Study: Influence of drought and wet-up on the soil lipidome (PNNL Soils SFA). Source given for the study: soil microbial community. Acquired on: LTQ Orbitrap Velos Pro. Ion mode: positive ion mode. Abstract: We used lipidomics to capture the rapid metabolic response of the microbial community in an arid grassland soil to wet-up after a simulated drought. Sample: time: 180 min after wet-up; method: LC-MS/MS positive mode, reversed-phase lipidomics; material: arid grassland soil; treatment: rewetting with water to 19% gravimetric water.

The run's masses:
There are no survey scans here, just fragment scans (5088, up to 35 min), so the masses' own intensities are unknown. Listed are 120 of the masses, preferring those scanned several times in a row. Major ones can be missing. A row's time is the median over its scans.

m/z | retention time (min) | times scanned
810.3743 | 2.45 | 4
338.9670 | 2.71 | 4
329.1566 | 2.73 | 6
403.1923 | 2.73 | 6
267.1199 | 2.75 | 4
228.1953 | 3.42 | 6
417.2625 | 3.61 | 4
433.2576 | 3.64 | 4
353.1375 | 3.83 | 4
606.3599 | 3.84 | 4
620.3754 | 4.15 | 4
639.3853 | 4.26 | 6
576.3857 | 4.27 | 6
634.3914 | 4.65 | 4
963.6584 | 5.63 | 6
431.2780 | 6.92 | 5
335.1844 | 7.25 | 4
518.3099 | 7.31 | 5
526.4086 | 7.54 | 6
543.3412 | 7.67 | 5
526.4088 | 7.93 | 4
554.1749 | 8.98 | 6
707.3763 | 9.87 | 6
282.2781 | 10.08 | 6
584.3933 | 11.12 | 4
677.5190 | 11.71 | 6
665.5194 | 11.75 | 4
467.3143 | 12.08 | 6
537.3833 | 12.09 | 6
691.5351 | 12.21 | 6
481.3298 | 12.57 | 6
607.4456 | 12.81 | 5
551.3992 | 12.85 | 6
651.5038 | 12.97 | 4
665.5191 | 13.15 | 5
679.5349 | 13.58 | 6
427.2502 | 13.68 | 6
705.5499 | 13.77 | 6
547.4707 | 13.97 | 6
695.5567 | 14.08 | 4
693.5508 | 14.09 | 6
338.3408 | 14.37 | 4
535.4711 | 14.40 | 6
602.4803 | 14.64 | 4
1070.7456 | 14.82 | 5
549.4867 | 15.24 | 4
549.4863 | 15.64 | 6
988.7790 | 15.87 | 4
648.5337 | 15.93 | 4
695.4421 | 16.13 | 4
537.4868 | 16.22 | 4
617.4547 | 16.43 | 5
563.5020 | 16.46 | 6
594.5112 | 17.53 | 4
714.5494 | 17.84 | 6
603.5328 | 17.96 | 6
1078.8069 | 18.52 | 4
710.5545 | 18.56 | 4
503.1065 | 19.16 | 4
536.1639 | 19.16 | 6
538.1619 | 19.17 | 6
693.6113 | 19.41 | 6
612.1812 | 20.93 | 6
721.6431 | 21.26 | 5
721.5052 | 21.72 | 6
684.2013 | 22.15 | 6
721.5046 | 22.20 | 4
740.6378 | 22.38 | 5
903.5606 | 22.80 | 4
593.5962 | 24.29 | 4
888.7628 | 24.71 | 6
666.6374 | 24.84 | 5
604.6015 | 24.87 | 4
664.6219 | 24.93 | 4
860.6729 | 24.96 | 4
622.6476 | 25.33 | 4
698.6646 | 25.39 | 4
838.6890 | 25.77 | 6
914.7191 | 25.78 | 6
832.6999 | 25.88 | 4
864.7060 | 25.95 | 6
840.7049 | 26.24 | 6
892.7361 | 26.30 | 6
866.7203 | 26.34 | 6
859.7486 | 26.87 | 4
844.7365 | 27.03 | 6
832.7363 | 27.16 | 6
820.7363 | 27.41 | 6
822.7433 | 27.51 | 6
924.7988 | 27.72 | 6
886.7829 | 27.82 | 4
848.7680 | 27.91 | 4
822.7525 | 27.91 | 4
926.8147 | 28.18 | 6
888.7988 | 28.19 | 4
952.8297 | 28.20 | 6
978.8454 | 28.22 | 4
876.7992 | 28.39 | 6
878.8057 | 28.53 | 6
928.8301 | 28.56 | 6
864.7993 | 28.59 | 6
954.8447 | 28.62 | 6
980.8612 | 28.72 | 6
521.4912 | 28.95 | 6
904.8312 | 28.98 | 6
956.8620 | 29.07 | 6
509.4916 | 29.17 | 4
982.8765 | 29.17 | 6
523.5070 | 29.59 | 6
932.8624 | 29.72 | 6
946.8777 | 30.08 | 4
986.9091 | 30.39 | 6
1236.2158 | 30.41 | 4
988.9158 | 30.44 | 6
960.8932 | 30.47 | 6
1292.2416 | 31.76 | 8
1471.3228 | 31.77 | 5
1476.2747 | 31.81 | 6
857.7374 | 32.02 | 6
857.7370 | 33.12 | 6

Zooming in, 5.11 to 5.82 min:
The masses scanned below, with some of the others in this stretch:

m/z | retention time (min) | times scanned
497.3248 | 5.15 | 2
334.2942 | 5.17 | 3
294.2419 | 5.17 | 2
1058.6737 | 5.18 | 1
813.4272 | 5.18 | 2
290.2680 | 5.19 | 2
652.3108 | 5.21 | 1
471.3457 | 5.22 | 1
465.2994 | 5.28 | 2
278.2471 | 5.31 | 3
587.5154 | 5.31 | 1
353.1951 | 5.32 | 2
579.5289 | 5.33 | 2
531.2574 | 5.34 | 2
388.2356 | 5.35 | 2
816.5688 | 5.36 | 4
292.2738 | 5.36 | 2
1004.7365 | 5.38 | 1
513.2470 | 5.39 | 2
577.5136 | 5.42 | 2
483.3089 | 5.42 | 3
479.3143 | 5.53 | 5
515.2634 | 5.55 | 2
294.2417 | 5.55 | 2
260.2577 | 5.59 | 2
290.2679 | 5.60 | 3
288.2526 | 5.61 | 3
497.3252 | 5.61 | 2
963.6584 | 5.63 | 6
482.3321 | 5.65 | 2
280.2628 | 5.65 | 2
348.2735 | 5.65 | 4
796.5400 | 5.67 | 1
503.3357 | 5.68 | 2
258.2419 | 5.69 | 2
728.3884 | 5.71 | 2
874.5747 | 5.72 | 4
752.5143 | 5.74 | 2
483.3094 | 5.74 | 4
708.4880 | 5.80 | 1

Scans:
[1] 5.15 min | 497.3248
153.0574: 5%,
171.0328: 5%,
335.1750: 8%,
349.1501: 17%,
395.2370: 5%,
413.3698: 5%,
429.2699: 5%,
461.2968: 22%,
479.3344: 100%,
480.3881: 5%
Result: Composition C31H45O5+; not identified further. A better scan would help confirm this. Much of the strong signal is not assigned to this ion.

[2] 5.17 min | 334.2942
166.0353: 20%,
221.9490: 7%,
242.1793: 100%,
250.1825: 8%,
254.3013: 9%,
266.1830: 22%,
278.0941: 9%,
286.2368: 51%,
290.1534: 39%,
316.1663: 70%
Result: Tentative composition C18H40NO4+. Much of the strong signal is not assigned to this ion.

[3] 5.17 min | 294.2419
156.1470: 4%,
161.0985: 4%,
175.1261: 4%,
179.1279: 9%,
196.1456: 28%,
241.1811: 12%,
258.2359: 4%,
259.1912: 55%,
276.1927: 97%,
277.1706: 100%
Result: Composition C18H32NO2+; not identified further. A better scan would help confirm this. Much of the strong signal is not assigned to this ion.

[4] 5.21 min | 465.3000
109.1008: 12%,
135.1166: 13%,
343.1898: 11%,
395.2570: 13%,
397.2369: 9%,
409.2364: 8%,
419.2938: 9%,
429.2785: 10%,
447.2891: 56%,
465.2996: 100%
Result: Composition C30H41O4+; not identified further.
Annotated peaks:
  465.2996 = C30H41O4+ precursor
  447.2891 = C30H39O3+ (loss of H2O)
  429.2785 = C30H37O2+ (loss of 2 H2O)
  419.2938 = C29H39O2+ (loss of CH2O2)
  409.2364 = C26H33O4+ (loss of C4H8)
  397.2369 = C25H33O4+ (loss of C5H8)
  395.2570 = C26H35O3+ (loss of C4H6O)
  343.1898 = C21H27O4+
  135.1166 = C10H15+
  109.1008 = C8H13+

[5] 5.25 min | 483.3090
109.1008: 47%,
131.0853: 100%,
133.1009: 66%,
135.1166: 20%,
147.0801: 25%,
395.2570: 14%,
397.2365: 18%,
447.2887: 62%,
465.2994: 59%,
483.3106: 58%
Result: Composition C30H43O5+; not identified further.
Annotated peaks:
  483.3106 = C30H43O5+ precursor
  465.2994 = C30H41O4+ (loss of H2O)
  447.2887 = C30H39O3+ (loss of 2 H2O)
  397.2365 = C25H33O4+ (loss of C5H10O)
  395.2570 = C26H35O3+ (loss of C4H8O2)
  147.0801 = C10H11O+
  135.1166 = C10H15+
  133.1009 = C10H13+
  131.0853 = C10H11+
  109.1008 = C8H13+

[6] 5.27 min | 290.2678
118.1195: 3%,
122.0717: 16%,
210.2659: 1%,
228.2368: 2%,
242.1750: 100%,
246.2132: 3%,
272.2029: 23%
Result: Tentative composition C16H36NO3+. A better scan would help confirm this. Much of the strong signal is not assigned to this ion.

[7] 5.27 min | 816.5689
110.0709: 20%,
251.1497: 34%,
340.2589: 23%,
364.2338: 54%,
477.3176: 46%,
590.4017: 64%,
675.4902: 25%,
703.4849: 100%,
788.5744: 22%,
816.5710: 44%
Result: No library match. No confident formula. Mass differences fit CO to 788.5744. Low-mass fragments fit 110.0709 C5H8N3+.

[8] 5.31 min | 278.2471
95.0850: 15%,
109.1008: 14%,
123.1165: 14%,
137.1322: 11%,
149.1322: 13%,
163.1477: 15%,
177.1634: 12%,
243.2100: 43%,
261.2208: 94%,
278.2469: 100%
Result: Composition C18H32NO+; not identified further.
Annotated peaks:
  278.2469 = C18H32NO+ precursor
  261.2208 = C18H29O+ (loss of NH3)
  243.2100 = C18H27+ (loss of H2O + NH3)
  177.1634 = C13H21+
  163.1477 = C12H19+
  149.1322 = C11H17+
  137.1322 = C10H17+
  123.1165 = C9H15+
  109.1008 = C8H13+
  95.0850 = C7H11+

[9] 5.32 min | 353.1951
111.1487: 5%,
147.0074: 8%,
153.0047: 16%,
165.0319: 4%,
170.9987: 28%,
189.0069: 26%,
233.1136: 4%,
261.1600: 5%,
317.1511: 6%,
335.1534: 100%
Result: Composition C19H29O6+; not identified further. A better scan would help confirm this. Much of the strong signal is not assigned to this ion.

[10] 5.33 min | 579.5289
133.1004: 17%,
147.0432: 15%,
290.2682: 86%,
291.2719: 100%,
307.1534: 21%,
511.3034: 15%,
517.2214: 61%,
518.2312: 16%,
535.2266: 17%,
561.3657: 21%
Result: Possibly a dimer of the ion at 290.2682. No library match. No confident formula. Low-mass fragments fit 133.1004 C10H13+.

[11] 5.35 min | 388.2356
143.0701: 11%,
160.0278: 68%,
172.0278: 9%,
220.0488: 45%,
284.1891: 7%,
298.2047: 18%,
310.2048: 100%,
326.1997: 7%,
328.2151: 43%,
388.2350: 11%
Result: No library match. No confident formula. Mass differences fit C2H4O2 to 328.2151. Low-mass fragments fit 143.0701 C7H11O3+.

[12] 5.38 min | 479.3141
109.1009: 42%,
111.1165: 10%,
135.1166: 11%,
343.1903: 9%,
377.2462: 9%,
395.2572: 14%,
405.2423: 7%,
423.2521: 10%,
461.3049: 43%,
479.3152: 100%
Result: Tentative composition C31H43O4+. Another ion of the same compound would help confirm this.
Annotated peaks:
  479.3152 = C31H43O4+ precursor
  461.3049 = C31H41O3+ (loss of H2O)
  423.2521 = C27H35O4+ (loss of C4H8)
  405.2423 = C27H33O3+ (loss of C4H10O)
  395.2572 = C26H35O3+ (loss of C5H8O)
  377.2462 = C26H33O2+
  343.1903 = C21H27O4+
  135.1166 = C10H15+
  111.1165 = C8H15+
  109.1009 = C8H13+

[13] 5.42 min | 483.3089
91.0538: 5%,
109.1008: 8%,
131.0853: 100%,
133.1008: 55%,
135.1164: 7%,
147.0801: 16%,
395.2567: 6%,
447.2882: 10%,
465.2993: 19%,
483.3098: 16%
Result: Composition C30H43O5+; not identified further.
Annotated peaks:
  483.3098 = C30H43O5+ precursor
  465.2993 = C30H41O4+ (loss of H2O)
  447.2882 = C30H39O3+ (loss of 2 H2O)
  395.2567 = C26H35O3+ (loss of C4H8O2)
  147.0801 = C10H11O+
  135.1164 = C10H15+
  133.1008 = C10H13+
  131.0853 = C10H11+
  109.1008 = C8H13+
  91.0538 = C7H7+

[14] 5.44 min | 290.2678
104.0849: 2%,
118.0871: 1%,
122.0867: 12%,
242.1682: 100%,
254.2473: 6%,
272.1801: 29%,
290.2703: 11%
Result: Tentative composition C16H36NO3+. A better scan would help confirm this. Much of the strong signal is not assigned to this ion.

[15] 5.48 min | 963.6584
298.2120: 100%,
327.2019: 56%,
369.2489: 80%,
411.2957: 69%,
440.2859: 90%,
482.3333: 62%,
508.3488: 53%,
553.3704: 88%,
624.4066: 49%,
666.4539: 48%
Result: Tentative composition C48H87N10O10+. Another ion of the same compound would help confirm this.
Annotated peaks:
  624.4066 = C30H54N7O7+
  327.2019 = C15H27N4O4+
  298.2120 = C15H28N3O3+

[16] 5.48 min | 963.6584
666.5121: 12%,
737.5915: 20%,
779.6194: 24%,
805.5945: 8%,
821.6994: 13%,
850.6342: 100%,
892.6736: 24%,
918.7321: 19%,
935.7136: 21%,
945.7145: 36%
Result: Tentative composition C48H87N10O10+. Another ion of the same compound would help confirm this.

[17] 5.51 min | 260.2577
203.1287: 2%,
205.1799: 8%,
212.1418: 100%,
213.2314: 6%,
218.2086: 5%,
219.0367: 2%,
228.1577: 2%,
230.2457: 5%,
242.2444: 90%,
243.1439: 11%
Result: Tentative composition C15H34NO2+. Much of the strong signal is not assigned to this ion.

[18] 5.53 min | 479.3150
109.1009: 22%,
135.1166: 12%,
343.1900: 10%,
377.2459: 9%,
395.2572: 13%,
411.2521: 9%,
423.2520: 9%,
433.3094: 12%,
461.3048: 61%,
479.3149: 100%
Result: Tentative composition C31H43O4+. Another ion of the same compound would help confirm this.
Annotated peaks:
  479.3149 = C31H43O4+ precursor
  461.3048 = C31H41O3+ (loss of H2O)
  433.3094 = C30H41O2+ (loss of CH2O2)
  423.2520 = C27H35O4+ (loss of C4H8)
  411.2521 = C26H35O4+ (loss of C5H8)
  395.2572 = C26H35O3+ (loss of C5H8O)
  377.2459 = C26H33O2+
  343.1900 = C21H27O4+
  135.1166 = C10H15+
  109.1009 = C8H13+

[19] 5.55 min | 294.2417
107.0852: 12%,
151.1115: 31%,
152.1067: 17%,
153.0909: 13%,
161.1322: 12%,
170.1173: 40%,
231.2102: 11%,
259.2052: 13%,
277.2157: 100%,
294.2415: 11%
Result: Composition C18H32NO2+; not identified further. Likely class: Fatty Acyls.
Annotated peaks:
  294.2415 = C18H32NO2+ precursor
  277.2157 = C18H29O2+ (loss of NH3)
  259.2052 = C18H27O+ (loss of H2O + NH3)
  231.2102 = C17H27+ (loss of CH5NO2)
  170.1173 = C9H16NO2+
  161.1322 = C12H17+
  153.0909 = C9H13O2+
  152.1067 = C9H14NO+
  151.1115 = C10H15O+
  107.0852 = C8H11+

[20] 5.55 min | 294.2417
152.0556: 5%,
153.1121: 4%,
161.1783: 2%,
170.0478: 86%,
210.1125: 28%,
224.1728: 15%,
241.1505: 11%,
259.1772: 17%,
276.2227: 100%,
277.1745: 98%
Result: Tentative composition C18H32NO2+. Much of the strong signal is not assigned to this ion.

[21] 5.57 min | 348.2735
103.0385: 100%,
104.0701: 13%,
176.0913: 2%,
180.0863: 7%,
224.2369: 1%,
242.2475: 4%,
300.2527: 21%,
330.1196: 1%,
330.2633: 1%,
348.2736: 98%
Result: Tentative composition C18H38NO5+.
Annotated peaks:
  348.2736 = C18H38NO5+ precursor
  300.2527 = C17H34NO3+ (loss of CH4O2)
  180.0863 = C6H14NO5+
  104.0701 = C4H10NO2+
  103.0385 = C4H7O3+

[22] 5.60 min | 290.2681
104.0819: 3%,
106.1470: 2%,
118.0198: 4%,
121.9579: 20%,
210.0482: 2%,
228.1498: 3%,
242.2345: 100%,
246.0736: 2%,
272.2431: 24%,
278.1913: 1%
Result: Tentative composition C16H36NO3+. A better scan would help confirm this. Much of the strong signal is not assigned to this ion.

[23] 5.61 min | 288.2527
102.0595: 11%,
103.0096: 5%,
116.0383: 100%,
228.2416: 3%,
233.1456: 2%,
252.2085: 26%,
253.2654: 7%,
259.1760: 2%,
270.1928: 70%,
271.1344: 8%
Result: Tentative composition C16H34NO3+. Much of the strong signal is not assigned to this ion.

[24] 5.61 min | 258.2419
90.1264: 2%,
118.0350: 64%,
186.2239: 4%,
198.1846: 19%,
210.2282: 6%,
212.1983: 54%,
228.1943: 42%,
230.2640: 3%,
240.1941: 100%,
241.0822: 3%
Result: Ion C15H32NO2+, likely [M+H]+ of C15H31NO2; structure open. Much of the strong signal is not assigned to this ion.

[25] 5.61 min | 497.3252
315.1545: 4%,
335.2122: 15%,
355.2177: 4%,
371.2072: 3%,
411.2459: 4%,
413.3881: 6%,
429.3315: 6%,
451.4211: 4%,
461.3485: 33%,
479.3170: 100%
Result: Tentative composition C31H45O5+. A better scan would help confirm this.

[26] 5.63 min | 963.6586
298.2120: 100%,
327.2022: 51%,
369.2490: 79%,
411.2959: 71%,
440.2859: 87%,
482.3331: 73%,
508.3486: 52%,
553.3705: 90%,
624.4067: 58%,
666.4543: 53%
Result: Ion C48H87N10O10+, likely [2M+H]+ of C24H43N5O5; structure open. Another ion of the same compound would help confirm this.
Annotated peaks:
  298.2120 = C15H28N3O3+

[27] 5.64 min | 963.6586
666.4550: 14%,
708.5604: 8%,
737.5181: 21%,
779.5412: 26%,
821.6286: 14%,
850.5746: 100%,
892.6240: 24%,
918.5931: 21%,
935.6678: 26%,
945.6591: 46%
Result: Ion C48H87N10O10+, likely [2M+H]+ of C24H43N5O5; structure open. Another ion of the same compound would help confirm this.
Annotated peaks:
  850.5746 = C42H76N9O9+

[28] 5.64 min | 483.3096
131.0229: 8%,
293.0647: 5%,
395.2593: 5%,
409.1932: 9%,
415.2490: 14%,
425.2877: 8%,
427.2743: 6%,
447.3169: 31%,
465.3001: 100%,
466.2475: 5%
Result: Composition C30H43O5+; not identified further. A better scan would help confirm this.
Annotated peaks:
  465.3001 = C30H41O4+ (loss of H2O)

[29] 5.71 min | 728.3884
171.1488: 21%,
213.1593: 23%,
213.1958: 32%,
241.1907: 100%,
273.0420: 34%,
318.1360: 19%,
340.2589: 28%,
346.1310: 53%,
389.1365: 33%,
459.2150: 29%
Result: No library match. Tentative formulas, best first: C42H54N3O8+ 0.09. Low-mass fragments fit 171.1488 C9H19N2O+.

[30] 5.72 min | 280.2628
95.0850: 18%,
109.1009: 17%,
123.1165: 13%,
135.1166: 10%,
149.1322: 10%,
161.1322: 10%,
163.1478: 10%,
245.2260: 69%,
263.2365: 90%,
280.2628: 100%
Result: A weak lead: FA 18:2 amide, C18H33NO, [M+H]+.
Annotated peaks:
  280.2628 = C18H34NO+ precursor
  263.2365 = C18H31O+ (loss of NH3)
  245.2260 = C18H29+ (loss of H2O + NH3)
  163.1478 = C12H19+
  149.1322 = C11H17+
  135.1166 = C10H15+
  123.1165 = C9H15+
  109.1009 = C8H13+
  95.0850 = C7H11+

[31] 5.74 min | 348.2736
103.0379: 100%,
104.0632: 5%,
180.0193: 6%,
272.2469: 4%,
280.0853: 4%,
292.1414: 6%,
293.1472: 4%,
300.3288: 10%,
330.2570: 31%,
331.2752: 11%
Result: Tentative composition C18H38NO5+. A better scan would help confirm this.
Annotated peaks:
  103.0379 = C4H7O3+

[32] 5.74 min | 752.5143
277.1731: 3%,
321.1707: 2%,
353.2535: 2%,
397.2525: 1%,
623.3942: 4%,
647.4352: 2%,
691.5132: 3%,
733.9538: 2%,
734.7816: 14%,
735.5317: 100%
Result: Composition C38H74NO13+; not identified further. A better scan would help confirm this. Much of the strong signal is not assigned to this ion.

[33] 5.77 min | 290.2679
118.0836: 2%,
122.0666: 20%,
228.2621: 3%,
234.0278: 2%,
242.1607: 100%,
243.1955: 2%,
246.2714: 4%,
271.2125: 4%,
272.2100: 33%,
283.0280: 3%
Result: Tentative composition C16H36NO3+. A better scan would help confirm this. Much of the strong signal is not assigned to this ion.

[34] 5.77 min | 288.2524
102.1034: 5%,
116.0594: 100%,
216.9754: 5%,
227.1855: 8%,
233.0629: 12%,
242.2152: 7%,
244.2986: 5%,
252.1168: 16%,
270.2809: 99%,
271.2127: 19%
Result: Tentative composition C16H34NO3+. Much of the strong signal is not assigned to this ion.

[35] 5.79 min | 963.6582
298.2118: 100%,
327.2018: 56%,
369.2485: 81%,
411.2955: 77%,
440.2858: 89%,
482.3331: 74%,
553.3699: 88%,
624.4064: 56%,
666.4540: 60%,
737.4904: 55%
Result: Tentative composition C48H87N10O10+. Another ion of the same compound would help confirm this.
Annotated peaks:
  624.4064 = C30H54N7O7+
  298.2118 = C15H28N3O3+

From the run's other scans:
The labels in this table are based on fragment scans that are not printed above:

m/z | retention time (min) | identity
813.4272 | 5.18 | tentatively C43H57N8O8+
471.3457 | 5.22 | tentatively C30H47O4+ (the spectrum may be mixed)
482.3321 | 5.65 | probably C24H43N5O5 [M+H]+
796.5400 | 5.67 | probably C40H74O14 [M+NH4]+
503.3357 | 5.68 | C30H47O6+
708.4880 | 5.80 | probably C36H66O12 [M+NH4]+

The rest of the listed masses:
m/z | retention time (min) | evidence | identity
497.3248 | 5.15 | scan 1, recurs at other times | probably C31H45O5+ (the spectrum may be mixed) (perhaps background, or a peak's tail)
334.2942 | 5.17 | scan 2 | tentatively C18H40NO4+ (the spectrum may be mixed)
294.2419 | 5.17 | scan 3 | probably C18H32NO2+ (the spectrum may be mixed)
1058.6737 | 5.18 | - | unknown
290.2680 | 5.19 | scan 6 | tentatively C16H36NO3+ (the spectrum may be mixed)
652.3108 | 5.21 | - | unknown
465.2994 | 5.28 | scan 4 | C30H41O4+
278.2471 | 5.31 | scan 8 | C18H32NO+
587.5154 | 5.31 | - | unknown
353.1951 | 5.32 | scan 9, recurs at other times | probably C19H29O6+ (the spectrum may be mixed) (perhaps background, or a peak's tail)
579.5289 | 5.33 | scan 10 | unknown
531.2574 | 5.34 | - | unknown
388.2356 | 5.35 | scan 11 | unknown
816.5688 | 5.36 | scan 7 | unknown
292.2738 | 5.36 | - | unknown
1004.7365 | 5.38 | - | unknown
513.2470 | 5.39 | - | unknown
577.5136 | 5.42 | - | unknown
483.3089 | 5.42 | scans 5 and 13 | C30H43O5+
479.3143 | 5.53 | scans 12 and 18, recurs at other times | tentatively C31H43O4+ (perhaps background, or a peak's tail)
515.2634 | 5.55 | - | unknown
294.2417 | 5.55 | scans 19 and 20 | C18H32NO2+
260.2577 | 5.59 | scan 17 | tentatively C15H34NO2+ (the spectrum may be mixed)
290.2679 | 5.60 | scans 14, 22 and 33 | tentatively C16H36NO3+ (the spectrum may be mixed)
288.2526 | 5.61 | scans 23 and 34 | tentatively C16H34NO3+ (the spectrum may be mixed)
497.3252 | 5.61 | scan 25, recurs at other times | tentatively C31H45O5+ (perhaps background, or a peak's tail)
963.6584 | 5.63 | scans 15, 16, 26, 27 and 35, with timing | probably [2M+H]+ of the molecule that gives 482.3321 (C24H43N5O5)
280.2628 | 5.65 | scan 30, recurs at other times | tentatively FA 18:2 amide, C18H33NO [M+H]+, usually a lab contaminant (perhaps background, or a peak's tail)
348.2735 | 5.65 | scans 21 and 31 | tentatively C18H38NO5+
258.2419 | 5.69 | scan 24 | probably C15H31NO2 [M+H]+ (the spectrum may be mixed)
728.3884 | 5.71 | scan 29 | unknown
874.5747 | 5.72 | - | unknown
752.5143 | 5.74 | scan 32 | probably C38H74NO13+ (the spectrum may be mixed)
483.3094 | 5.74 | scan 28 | probably C30H43O5+

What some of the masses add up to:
- At 5.65 min, 2 masses probably come from one molecule, C24H43N5O5: 482.3321 [M+H]+ and 963.6584 [2M+H]+.